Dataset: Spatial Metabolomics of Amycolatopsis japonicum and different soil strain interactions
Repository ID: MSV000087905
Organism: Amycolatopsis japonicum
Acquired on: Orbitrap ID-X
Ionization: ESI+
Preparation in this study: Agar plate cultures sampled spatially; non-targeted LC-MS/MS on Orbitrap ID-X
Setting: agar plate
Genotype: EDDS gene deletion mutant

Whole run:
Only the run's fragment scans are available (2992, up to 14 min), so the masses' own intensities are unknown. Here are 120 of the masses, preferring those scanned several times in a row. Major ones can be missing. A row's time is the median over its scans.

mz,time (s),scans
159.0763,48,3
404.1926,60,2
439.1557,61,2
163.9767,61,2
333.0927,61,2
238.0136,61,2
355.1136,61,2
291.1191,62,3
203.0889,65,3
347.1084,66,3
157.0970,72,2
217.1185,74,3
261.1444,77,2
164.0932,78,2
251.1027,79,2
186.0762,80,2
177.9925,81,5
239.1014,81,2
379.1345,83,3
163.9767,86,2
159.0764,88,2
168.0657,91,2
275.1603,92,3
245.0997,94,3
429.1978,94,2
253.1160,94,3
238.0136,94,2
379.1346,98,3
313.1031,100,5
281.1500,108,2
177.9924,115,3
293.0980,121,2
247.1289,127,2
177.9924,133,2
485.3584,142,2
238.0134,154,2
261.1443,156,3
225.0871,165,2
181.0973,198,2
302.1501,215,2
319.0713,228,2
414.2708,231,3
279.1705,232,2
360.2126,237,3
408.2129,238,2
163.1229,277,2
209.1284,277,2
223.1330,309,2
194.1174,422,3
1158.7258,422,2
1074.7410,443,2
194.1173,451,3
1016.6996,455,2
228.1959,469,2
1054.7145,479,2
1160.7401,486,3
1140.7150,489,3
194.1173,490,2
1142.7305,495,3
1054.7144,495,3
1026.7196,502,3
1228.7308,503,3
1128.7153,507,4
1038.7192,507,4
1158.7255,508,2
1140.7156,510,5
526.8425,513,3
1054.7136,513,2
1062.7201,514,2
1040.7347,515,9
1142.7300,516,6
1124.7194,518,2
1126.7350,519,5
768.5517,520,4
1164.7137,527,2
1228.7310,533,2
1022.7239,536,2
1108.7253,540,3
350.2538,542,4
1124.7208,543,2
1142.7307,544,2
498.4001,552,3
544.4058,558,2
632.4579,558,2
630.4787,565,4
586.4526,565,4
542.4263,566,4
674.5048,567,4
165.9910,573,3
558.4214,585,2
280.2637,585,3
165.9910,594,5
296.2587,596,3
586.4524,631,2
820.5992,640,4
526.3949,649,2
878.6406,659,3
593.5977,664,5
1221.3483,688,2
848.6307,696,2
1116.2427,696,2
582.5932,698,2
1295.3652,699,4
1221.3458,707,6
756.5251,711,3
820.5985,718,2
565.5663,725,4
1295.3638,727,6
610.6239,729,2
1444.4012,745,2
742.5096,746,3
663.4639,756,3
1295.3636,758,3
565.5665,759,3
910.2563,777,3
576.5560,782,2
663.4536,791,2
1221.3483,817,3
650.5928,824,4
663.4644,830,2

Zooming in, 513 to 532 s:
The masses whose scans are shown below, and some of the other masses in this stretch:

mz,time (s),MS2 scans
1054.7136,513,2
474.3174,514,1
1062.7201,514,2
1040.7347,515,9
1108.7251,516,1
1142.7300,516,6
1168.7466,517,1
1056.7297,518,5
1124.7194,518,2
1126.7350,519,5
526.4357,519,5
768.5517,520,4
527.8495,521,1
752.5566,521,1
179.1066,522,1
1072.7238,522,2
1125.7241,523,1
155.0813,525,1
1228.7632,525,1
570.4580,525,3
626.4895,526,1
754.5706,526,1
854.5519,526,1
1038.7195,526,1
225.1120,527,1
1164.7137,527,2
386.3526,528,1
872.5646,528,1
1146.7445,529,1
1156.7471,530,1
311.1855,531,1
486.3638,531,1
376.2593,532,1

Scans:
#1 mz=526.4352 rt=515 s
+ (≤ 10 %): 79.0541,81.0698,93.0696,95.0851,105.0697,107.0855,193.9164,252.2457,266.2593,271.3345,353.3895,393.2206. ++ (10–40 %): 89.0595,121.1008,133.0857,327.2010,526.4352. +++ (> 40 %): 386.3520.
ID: Fragments with one fitting formula: 133.0857 C6H13O3+, 121.1008 C9H13+, 93.0696 C7H9+, 89.0595 C4H9O2+.

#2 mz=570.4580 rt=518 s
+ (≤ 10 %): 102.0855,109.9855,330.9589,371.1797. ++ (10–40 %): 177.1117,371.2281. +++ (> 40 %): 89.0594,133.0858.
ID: Ion C29H64NO9+, likely [M+NH4]+ of C29H60O9; structure open. Class: Organooxygen compounds.
Possible structures for C29H60O9 [M+NH4]+ (probability):
- 0.26 CCCCCCCCCCCC(C)OCCOCCOCCOCCOCCOCCOCCOCCO
- 0.14 CCCCCCCCCCCCCOCCOCCOCCOCCOCCOCCOCCOCCO
- 0.04 CCCCCCCCCCC(CC)OCCOCCOCCOCCOCCOCCOCCOCCO (in silico)
- 0.03 CCCCCCC(CCCCCC)OCCOCCOCCOCCOCCOCCOCCOCCO (in silico)
- 0.53 other
Assigned peaks:
- 89.0594: C4H9O2+
- 133.0858: C6H13O3+
- 177.1117: C8H17O4+
- 371.2281: C16H35O9+ (loss of C13H29N)

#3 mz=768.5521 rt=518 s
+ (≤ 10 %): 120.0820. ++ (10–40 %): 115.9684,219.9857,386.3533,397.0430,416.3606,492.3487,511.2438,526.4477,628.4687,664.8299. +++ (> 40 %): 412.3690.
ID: Tentatively the lipid PE 36:1 (C41H80NO8P, [M+Na]+). This scan alone may not settle the call.

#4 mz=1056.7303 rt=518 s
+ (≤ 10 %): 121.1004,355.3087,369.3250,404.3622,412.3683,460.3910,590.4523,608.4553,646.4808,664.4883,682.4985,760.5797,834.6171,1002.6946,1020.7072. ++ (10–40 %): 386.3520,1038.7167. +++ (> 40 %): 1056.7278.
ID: [M+H]+ of C56H101N3O15; a weak lead is Amycin B, CNC(=N)NCCCC=CCCCC(C)CC(C)C1OC(=O)C(C)C(O)C=CC(C)C(O)CC(O)C(C)C(O)CCC(C)C(O)CC2(O)OC(CC(O)CC(O)CC(O)C(C)C(O)C=CC=CC1C)CC(O)C2O or something close to it.
Possible structures for C56H101N3O15 [M+H]+ (probability):
- 0.31 Amycin B, CNC(=N)NCCCC=CCCCC(C)CC(C)C1OC(=O)C(C)C(O)C=CC(C)C(O)CC(O)C(C)C(O)CCC(C)C(O)CC2(O)OC(CC(O)CC(O)CC(O)C(C)C(O)C=CC=CC1C)CC(O)C2O
- 0.14 CN=C(N)NCCCC=CCCCC(C)CC(C)C1OC(=O)C(C)C(O)C=CC(C)C(O)C(C)C(O)C(C)C(O)CCCC(O)CC2(O)OC(CC(O)CC(O)CC(O)C(C)C(O)C=CC=CC1C)CC(O)C2O
- 0.55 other
Assigned peaks:
- 121.1004: C9H13+
- 355.3087: C24H39N2+
- 369.3250: C25H41N2+
- 386.3520: C25H44N3+
- 404.3622: C25H46N3O+
- 412.3683: C27H46N3+
- 460.3910: C33H50N+
- 590.4523: C34H60N3O5+
- 664.4883: C37H66N3O7+
- 682.4985: C37H68N3O8+
- 760.5797: C44H78N3O7+
- 834.6171: C47H84N3O9+
- 1002.6946: C56H96N3O12+ (loss of 3 H2O)
- 1020.7072: C56H98N3O13+ (loss of 2 H2O)
- 1038.7167: C56H100N3O14+ (loss of H2O)
- 1056.7278: C56H102N3O15+ precursor

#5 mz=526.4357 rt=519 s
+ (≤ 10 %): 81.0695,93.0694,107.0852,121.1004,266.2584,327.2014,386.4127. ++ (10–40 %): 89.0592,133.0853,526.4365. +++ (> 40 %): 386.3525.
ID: Fragments with one fitting formula: 133.0853 C6H13O3+, 121.1004 C9H13+, 93.0694 C7H9+, 89.0592 C4H9O2+.

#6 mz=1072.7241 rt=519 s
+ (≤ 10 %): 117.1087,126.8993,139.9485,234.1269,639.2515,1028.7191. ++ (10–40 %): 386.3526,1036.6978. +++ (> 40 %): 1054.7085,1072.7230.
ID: Neutral losses: H2O to 1054.7085, 2 H2O to 1036.6978.

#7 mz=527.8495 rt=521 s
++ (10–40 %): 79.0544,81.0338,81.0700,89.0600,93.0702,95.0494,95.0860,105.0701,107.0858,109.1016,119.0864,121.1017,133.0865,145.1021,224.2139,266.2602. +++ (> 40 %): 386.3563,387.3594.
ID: Fragments with one fitting formula: 109.1016 C8H13+, 107.0858 C8H11+, 105.0701 C8H9+, 95.0494 C6H7O+, 93.0702 C7H9+, 89.0600 C4H9O2+, 81.0700 C6H9+, 81.0338 C5H5O+, 79.0544 C6H7+.

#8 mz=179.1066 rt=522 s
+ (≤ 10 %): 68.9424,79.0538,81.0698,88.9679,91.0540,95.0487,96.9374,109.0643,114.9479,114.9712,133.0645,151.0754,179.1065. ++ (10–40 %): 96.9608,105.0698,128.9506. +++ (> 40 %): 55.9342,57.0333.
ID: Ion C11H15O2+, likely [M+H]+ of C11H14O2; structure open. Some main peaks are unassigned, so the spectrum may be mixed.

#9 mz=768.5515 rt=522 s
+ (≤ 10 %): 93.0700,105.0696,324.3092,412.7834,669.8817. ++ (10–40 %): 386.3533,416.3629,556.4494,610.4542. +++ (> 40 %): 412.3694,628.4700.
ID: Tentatively the lipid PE 36:1 (C41H80NO8P, [M+Na]+). This scan alone may not settle the call.
Assigned peaks:
- 93.0700: C7H9+
- 105.0696: C8H9+
- 556.4494: C32H63NO4P+
- 610.4542: C33H66NNaO5P+ (loss of C8H14O3)
- 628.4700: C35H67NO6P+ (loss of C6H13NaO2)

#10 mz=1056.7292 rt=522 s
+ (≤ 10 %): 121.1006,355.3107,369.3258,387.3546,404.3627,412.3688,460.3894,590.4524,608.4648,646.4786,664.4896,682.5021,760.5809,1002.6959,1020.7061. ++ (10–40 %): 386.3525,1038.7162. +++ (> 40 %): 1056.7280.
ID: [M+H]+ of C56H101N3O15; a weak lead is Amycin B, CNC(=N)NCCCC=CCCCC(C)CC(C)C1OC(=O)C(C)C(O)C=CC(C)C(O)CC(O)C(C)C(O)CCC(C)C(O)CC2(O)OC(CC(O)CC(O)CC(O)C(C)C(O)C=CC=CC1C)CC(O)C2O or something close to it.
Possible structures for C56H101N3O15 [M+H]+ (probability):
- 0.31 Amycin B, CNC(=N)NCCCC=CCCCC(C)CC(C)C1OC(=O)C(C)C(O)C=CC(C)C(O)CC(O)C(C)C(O)CCC(C)C(O)CC2(O)OC(CC(O)CC(O)CC(O)C(C)C(O)C=CC=CC1C)CC(O)C2O
- 0.14 CN=C(N)NCCCC=CCCCC(C)CC(C)C1OC(=O)C(C)C(O)C=CC(C)C(O)C(C)C(O)C(C)C(O)CCCC(O)CC2(O)OC(CC(O)CC(O)CC(O)C(C)C(O)C=CC=CC1C)CC(O)C2O
- 0.55 other
Assigned peaks:
- 121.1006: C9H13+
- 355.3107: C24H39N2+
- 369.3258: C25H41N2+
- 386.3525: C25H44N3+
- 404.3627: C25H46N3O+
- 460.3894: C28H50N3O2+
- 590.4524: C34H60N3O5+
- 646.4786: C37H64N3O6+
- 664.4896: C37H66N3O7+
- 760.5809: C44H78N3O7+
- 1002.6959: C56H96N3O12+ (loss of 3 H2O)
- 1020.7061: C56H98N3O13+ (loss of 2 H2O)
- 1038.7162: C56H100N3O14+ (loss of H2O)
- 1056.7280: C56H102N3O15+ precursor

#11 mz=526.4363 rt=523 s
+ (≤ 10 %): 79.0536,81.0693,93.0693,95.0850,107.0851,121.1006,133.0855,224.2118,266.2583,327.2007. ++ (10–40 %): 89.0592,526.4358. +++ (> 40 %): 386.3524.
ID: Ranked ion formulas (unconfirmed): C33H56N3O2+ 0.34. Fragments with one fitting formula: 133.0855 C6H13O3+, 121.1006 C9H13+, 93.0693 C7H9+, 89.0592 C4H9O2+.

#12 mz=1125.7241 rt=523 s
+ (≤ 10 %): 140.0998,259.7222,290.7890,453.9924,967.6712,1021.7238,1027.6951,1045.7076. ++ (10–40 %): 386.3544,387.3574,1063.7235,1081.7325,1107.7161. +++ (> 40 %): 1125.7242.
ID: Ion formula probably C59H102N3O17+. The selected precursor is its M+1 isotope peak.

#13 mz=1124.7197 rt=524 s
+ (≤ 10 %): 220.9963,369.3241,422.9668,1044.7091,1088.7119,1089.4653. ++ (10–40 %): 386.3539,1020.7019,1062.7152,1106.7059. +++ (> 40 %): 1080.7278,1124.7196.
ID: [M+H-H2O]+ of C59H103N3O18; a weak lead is Niphimycin, CNC(=N)NCCCC=CCCCC(C)CC(C)C1OC(=O)C(C)C(O)C=CC(C)C(O)CC(O)C(C)C(O)CCC(C)C(O)CC2(O)OC(CC(OC(=O)CC(=O)O)CC(O)CC(O)C(C)C(O)C=CC=CC1C)CC(O)C2O or something close to it.
Possible structures (probability):
- 0.14 Niphimycin, CNC(=N)NCCCC=CCCCC(C)CC(C)C1OC(=O)C(C)C(O)C=CC(C)C(O)CC(O)C(C)C(O)CCC(C)C(O)CC2(O)OC(CC(OC(=O)CC(=O)O)CC(O)CC(O)C(C)C(O)C=CC=CC1C)CC(O)C2O as [M+H-H2O]+
- 0.04 Amycin A, CN=C(N)NCCCC=CCCCC(C)CC(C)C1OC(=O)C(C)C(O)C=CC(C)C(O)CC(O)C(C)C(O)CCC(C)C(O)CC2(O)OC3CC(CC(O)CC(O)C(C)C(O)C=CC=CC1C)OC(=O)CC(=O)OC2C(O)C3 as [M+H]+
- 0.04 niphimycin C, CN=C(N)NCCCC=CCCCC(C)CC(C)C1OC(=O)C(C)C(O)C=CC(C)C(O)CC(O)C(C)C(O)CCC(C)C(O)CC2(O)OC(CC(O)CC(OC(=O)CC(=O)O)CC(O)C(C)C(O)C=CC=CC1C)CC(O)C2O as [M+H-H2O]+
- 0.78 other
Assigned peaks:
- 369.3241: C25H41N2+
- 386.3539: C27H46O+•
- 422.9668: C12H7O17+
- 1044.7091: C58H98N3O13+ (loss of CH4O4)
- 1062.7152: C58H100N3O14+ (loss of CH2O3)
- 1080.7278: C58H102N3O15+ (loss of CO2)
- 1106.7059: C59H100N3O16+ (loss of H2O)
- 1124.7196: C59H102N3O17+ precursor

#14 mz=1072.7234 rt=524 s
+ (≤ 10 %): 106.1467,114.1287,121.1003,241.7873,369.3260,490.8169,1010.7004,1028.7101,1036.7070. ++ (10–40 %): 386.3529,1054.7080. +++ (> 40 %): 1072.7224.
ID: Neutral losses: H2O to 1054.7080. Fragments with one fitting formula: 121.1003 C9H13+.

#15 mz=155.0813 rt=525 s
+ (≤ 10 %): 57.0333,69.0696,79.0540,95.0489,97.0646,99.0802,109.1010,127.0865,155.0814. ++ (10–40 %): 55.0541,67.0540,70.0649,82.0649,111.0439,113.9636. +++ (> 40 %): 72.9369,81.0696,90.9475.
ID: Ion formula probably C7H11N2O2+. Some main peaks are unassigned, so the spectrum may be mixed.

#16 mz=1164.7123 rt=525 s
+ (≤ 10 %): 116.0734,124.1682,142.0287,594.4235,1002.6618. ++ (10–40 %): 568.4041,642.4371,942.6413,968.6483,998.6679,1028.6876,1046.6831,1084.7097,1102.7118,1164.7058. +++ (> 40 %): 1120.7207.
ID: [M+Na]+ of C59H103N3O18; a weak lead is Niphimycin, CNC(=N)NCCCC=CCCCC(C)CC(C)C1OC(=O)C(C)C(O)C=CC(C)C(O)CC(O)C(C)C(O)CCC(C)C(O)CC2(O)OC(CC(OC(=O)CC(=O)O)CC(O)CC(O)C(C)C(O)C=CC=CC1C)CC(O)C2O or something close to it. Class: Macrolides and analogues.
Possible structures for C59H103N3O18 [M+Na]+ (probability):
- 0.35 Niphimycin, CNC(=N)NCCCC=CCCCC(C)CC(C)C1OC(=O)C(C)C(O)C=CC(C)C(O)CC(O)C(C)C(O)CCC(C)C(O)CC2(O)OC(CC(OC(=O)CC(=O)O)CC(O)CC(O)C(C)C(O)C=CC=CC1C)CC(O)C2O
- 0.12 niphimycin C, CN=C(N)NCCCC=CCCCC(C)CC(C)C1OC(=O)C(C)C(O)C=CC(C)C(O)CC(O)C(C)C(O)CCC(C)C(O)CC2(O)OC(CC(O)CC(OC(=O)CC(=O)O)CC(O)C(C)C(O)C=CC=CC1C)CC(O)C2O
- 0.08 Scopafungin, CC(CCCC=CCCCN(C)C(=N)N)CC(C)C1OC(=O)C(C)C(O)C=CC(C)C(O)C(C)C(O)C(C)C(O)CCCC(O)CC2(O)OC(CC(OC(=O)CC(=O)O)CC(O)CC(O)C(C)C(O)C=CC=CC1C)CC(O)C2O
- 0.04 CN=C(N)NCCCC=CCCCC(C)CC(C)C1OC(=O)C(C)C(O)C=CC(C)C(O)C(C)C(O)C(C)C(O)CCCC(O)CC2(O)OC(CC(OC(=O)CC(=O)O)CC(O)CC(O)C(C)C(O)C=CC=CC1C)CC(O)C2O
- 0.41 other
Assigned peaks:
- 1028.6876: C55H98NO16+ (loss of C4H5N2NaO2)
- 1102.7118: C58H101N3NaO15+ (loss of CH2O3)
- 1120.7207: C58H103N3NaO16+ (loss of CO2)
- 1164.7058: C59H103N3NaO18+ precursor

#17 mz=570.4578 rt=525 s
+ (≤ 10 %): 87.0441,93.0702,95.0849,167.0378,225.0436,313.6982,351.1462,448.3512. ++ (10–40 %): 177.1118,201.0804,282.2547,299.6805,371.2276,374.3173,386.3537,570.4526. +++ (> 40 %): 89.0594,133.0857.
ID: Ion formula probably C29H64NO9+.
Assigned peaks:
- 87.0441: C4H7O2+
- 89.0594: C4H9O2+
- 93.0702: C7H9+
- 95.0849: C7H11+
- 133.0857: C6H13O3+
- 177.1118: C8H17O4+
- 371.2276: C16H35O9+ (loss of C13H29N)
- 570.4526: C29H64NO9+ precursor

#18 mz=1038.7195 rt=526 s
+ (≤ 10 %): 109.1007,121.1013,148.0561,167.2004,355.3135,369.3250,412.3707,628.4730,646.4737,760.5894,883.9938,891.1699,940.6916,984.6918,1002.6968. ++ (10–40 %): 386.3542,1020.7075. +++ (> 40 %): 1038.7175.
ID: Ion formula probably C56H100N3O14+. This ion alone may not settle the call.
Assigned peaks:
- 109.1007: C8H13+
- 121.1013: C9H13+
- 369.3250: C25H41N2+
- 386.3542: C27H46O+•
- 628.4730: C30H66N3O10+
- 760.5894: C42H82NO10+
- 1002.6968: C56H96N3O12+ (loss of 2 H2O)
- 1020.7075: C56H98N3O13+ (loss of H2O)
- 1038.7175: C56H100N3O14+ precursor

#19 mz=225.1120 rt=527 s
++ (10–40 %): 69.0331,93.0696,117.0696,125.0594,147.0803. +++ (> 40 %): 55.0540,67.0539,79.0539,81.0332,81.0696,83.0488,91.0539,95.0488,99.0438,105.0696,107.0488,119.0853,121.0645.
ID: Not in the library, but it fragments like Jasmonic acid (CCC=CCC1C(=O)CCC1CC(=O)O) offset by +13.9793 = +O -H2. So [M+H]+ of C12H16O4. Probably CH2 oxidized to a carbonyl; the site is not known. Treat the relationship as a lead only.
Assigned peaks:
- 55.0540: C4H7+ (loss of C8H10O4)
- 67.0539: C5H7+ (loss of C7H10O4)
- 69.0331: C4H5O+ (loss of C8H12O3)
- 79.0539: C6H7+ (loss of C6H10O4)
- 81.0332: C5H5O+ (loss of C7H12O3)
- 81.0696: C6H9+ (loss of C6H8O4)
- 83.0488: C5H7O+ (loss of C7H10O3)
- 91.0539: C7H7+ (loss of C5H10O4)
- 93.0696: C7H9+ (loss of C5H8O4)
- 95.0488: C6H7O+ (loss of C6H10O3)
- 99.0438: C5H7O2+ (loss of C7H10O2)
- 105.0696: C8H9+ (loss of C4H8O4)
- 107.0488: C7H7O+ (loss of C5H10O3)
- 117.0696: C9H9+ (loss of C3H8O4)
- 119.0853: C9H11+ (loss of C3H6O4)
- 121.0645: C8H9O+ (loss of C4H8O3)
- 147.0803: C10H11O+ (loss of C2H6O3)

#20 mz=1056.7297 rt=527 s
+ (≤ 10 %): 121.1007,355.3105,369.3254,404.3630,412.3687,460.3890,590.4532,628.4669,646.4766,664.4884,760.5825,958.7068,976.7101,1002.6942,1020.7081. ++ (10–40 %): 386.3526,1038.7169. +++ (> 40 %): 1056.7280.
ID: [M+H]+ of C56H101N3O15; a weak lead is Amycin B, CNC(=N)NCCCC=CCCCC(C)CC(C)C1OC(=O)C(C)C(O)C=CC(C)C(O)CC(O)C(C)C(O)CCC(C)C(O)CC2(O)OC(CC(O)CC(O)CC(O)C(C)C(O)C=CC=CC1C)CC(O)C2O or something close to it.
Possible structures for C56H101N3O15 [M+H]+ (probability):
- 0.31 Amycin B, CNC(=N)NCCCC=CCCCC(C)CC(C)C1OC(=O)C(C)C(O)C=CC(C)C(O)CC(O)C(C)C(O)CCC(C)C(O)CC2(O)OC(CC(O)CC(O)CC(O)C(C)C(O)C=CC=CC1C)CC(O)C2O
- 0.14 CN=C(N)NCCCC=CCCCC(C)CC(C)C1OC(=O)C(C)C(O)C=CC(C)C(O)C(C)C(O)C(C)C(O)CCCC(O)CC2(O)OC(CC(O)CC(O)CC(O)C(C)C(O)C=CC=CC1C)CC(O)C2O
- 0.55 other
Assigned peaks:
- 121.1007: C9H13+
- 355.3105: C24H39N2+
- 369.3254: C25H41N2+
- 386.3526: C25H44N3+
- 404.3630: C25H46N3O+
- 412.3687: C27H46N3+
- 628.4669: C37H62N3O5+
- 646.4766: C37H64N3O6+
- 664.4884: C37H66N3O7+
- 760.5825: C44H78N3O7+
- 1020.7081: C56H98N3O13+ (loss of 2 H2O)
- 1038.7169: C56H100N3O14+ (loss of H2O)
- 1056.7280: C56H102N3O15+ precursor

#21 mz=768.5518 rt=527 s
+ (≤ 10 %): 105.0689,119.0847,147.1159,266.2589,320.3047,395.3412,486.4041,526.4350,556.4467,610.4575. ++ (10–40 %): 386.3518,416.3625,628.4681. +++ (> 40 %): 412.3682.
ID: Tentatively the lipid PE 36:1 (C41H80NO8P, [M+Na]+). This scan alone may not settle the call.
Assigned peaks:
- 147.1159: C11H15+

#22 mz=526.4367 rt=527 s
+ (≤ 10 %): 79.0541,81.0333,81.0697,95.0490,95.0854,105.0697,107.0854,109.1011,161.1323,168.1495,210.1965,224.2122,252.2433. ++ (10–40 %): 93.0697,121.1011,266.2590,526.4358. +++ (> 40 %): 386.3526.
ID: Ranked ion formulas (unconfirmed): C33H56N3O2+ 0.51. If right, neutral C33H55N3O2, [M+H]+. Under C33H56N3O2+: assigned product ions: 386.3526 C25H44N3+, 266.2590 C16H32N3+, 252.2433 C15H30N3+, 224.2122 C13H26N3+, 121.1011 C9H13+, 107.0854 C8H11+, 95.0854 C7H11+, 93.0697 C7H9+, 81.0697 C6H9+.

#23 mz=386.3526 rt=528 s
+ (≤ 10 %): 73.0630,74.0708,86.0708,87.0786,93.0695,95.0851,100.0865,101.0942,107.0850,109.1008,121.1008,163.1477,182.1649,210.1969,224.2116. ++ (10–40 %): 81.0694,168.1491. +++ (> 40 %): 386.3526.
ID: Ion formula probably C25H44N3+. Possibly formed in the source.
Assigned peaks:
- 81.0694: C6H9+
- 86.0708: C3H8N3+
- 93.0695: C7H9+
- 95.0851: C7H11+
- 100.0865: C4H10N3+
- 107.0850: C8H11+
- 109.1008: C8H13+
- 121.1008: C9H13+
- 163.1477: C12H19+
- 168.1491: C9H18N3+
- 182.1649: C10H20N3+
- 210.1969: C12H24N3+ (loss of C13H20)
- 224.2116: C13H26N3+ (loss of C12H18)
- 386.3526: C25H44N3+ precursor

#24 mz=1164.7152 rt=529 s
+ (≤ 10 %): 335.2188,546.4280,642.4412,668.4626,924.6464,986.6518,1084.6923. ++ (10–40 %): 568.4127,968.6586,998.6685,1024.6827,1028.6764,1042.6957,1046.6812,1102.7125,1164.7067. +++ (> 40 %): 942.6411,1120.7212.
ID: [M+Na]+ of C59H103N3O18; a weak lead is Niphimycin, CNC(=N)NCCCC=CCCCC(C)CC(C)C1OC(=O)C(C)C(O)C=CC(C)C(O)CC(O)C(C)C(O)CCC(C)C(O)CC2(O)OC(CC(OC(=O)CC(=O)O)CC(O)CC(O)C(C)C(O)C=CC=CC1C)CC(O)C2O or something close to it.
Possible structures for C59H103N3O18 [M+Na]+ (probability):
- 0.35 Niphimycin, CNC(=N)NCCCC=CCCCC(C)CC(C)C1OC(=O)C(C)C(O)C=CC(C)C(O)CC(O)C(C)C(O)CCC(C)C(O)CC2(O)OC(CC(OC(=O)CC(=O)O)CC(O)CC(O)C(C)C(O)C=CC=CC1C)CC(O)C2O
- 0.12 niphimycin C, CN=C(N)NCCCC=CCCCC(C)CC(C)C1OC(=O)C(C)C(O)C=CC(C)C(O)CC(O)C(C)C(O)CCC(C)C(O)CC2(O)OC(CC(O)CC(OC(=O)CC(=O)O)CC(O)C(C)C(O)C=CC=CC1C)CC(O)C2O
- 0.08 Scopafungin, CC(CCCC=CCCCN(C)C(=N)N)CC(C)C1OC(=O)C(C)C(O)C=CC(C)C(O)C(C)C(O)C(C)C(O)CCCC(O)CC2(O)OC(CC(OC(=O)CC(=O)O)CC(O)CC(O)C(C)C(O)C=CC=CC1C)CC(O)C2O
- 0.04 CN=C(N)NCCCC=CCCCC(C)CC(C)C1OC(=O)C(C)C(O)C=CC(C)C(O)C(C)C(O)C(C)C(O)CCCC(O)CC2(O)OC(CC(OC(=O)CC(=O)O)CC(O)CC(O)C(C)C(O)C=CC=CC1C)CC(O)C2O
- 0.41 other
Assigned peaks:
- 335.2188: C18H32NaO4+
- 668.4626: C39H62N3O6+
- 1102.7125: C58H101N3NaO15+ (loss of CH2O3)
- 1120.7212: C58H103N3NaO16+ (loss of CO2)
- 1164.7067: C59H103N3NaO18+ precursor

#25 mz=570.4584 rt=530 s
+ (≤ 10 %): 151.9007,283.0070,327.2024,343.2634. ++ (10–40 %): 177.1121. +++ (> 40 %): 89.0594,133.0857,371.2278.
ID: Ion C29H64NO9+, likely [M+NH4]+ of C29H60O9; structure open.
Possible structures for C29H60O9 [M+NH4]+ (probability):
- 0.26 CCCCCCCCCCCC(C)OCCOCCOCCOCCOCCOCCOCCOCCO
- 0.14 CCCCCCCCCCCCCOCCOCCOCCOCCOCCOCCOCCOCCO
- 0.04 CCCCCCCCCCC(CC)OCCOCCOCCOCCOCCOCCOCCOCCO (in silico)
- 0.03 CCCCCCC(CCCCCC)OCCOCCOCCOCCOCCOCCOCCOCCO (in silico)
- 0.53 other
Assigned peaks:
- 89.0594: C4H9O2+
- 133.0857: C6H13O3+
- 177.1121: C8H17O4+
- 371.2278: C16H35O9+ (loss of C13H29N)

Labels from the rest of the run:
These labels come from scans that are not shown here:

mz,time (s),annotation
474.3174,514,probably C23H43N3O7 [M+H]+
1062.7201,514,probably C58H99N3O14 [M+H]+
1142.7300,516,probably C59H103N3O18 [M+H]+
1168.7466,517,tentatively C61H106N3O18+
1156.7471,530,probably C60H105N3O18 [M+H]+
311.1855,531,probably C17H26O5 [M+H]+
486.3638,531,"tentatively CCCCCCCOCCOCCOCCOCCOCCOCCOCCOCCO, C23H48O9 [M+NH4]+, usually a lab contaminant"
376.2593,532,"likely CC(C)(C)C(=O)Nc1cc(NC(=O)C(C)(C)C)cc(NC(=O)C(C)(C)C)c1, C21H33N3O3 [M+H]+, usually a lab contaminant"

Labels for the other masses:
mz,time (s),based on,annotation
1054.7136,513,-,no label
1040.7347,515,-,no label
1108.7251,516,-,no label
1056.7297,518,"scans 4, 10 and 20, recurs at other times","tentatively Amycin B or an isomer, C56H101N3O15 [M+H]+ (perhaps background, or a peak's tail)"
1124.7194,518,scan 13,"tentatively Niphimycin or an isomer, C59H103N3O18 [M+H-H2O]+"
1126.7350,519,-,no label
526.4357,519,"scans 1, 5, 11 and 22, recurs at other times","no label (perhaps background, or a peak's tail)"
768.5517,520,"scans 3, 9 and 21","tentatively PE 36:1, C41H80NO8P [M+Na]+"
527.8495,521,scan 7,no label
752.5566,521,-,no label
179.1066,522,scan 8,probably C11H14O2 [M+H]+ (the spectrum may be mixed)
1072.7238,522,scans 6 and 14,no label
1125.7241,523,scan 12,perhaps an isotope peak of C59H102N3O17+
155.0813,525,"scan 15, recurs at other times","tentatively C7H11N2O2+ (the spectrum may be mixed) (perhaps background, or a peak's tail)"
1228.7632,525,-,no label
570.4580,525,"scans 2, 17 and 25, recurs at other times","probably C29H60O9 [M+NH4]+ (perhaps background, or a peak's tail)"
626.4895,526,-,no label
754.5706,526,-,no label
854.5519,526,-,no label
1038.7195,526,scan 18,tentatively C56H100N3O14+
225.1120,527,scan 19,probably C12H16O4 [M+H]+
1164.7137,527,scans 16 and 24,"tentatively Niphimycin or an isomer, C59H103N3O18 [M+Na]+"
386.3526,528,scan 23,tentatively C25H44N3+
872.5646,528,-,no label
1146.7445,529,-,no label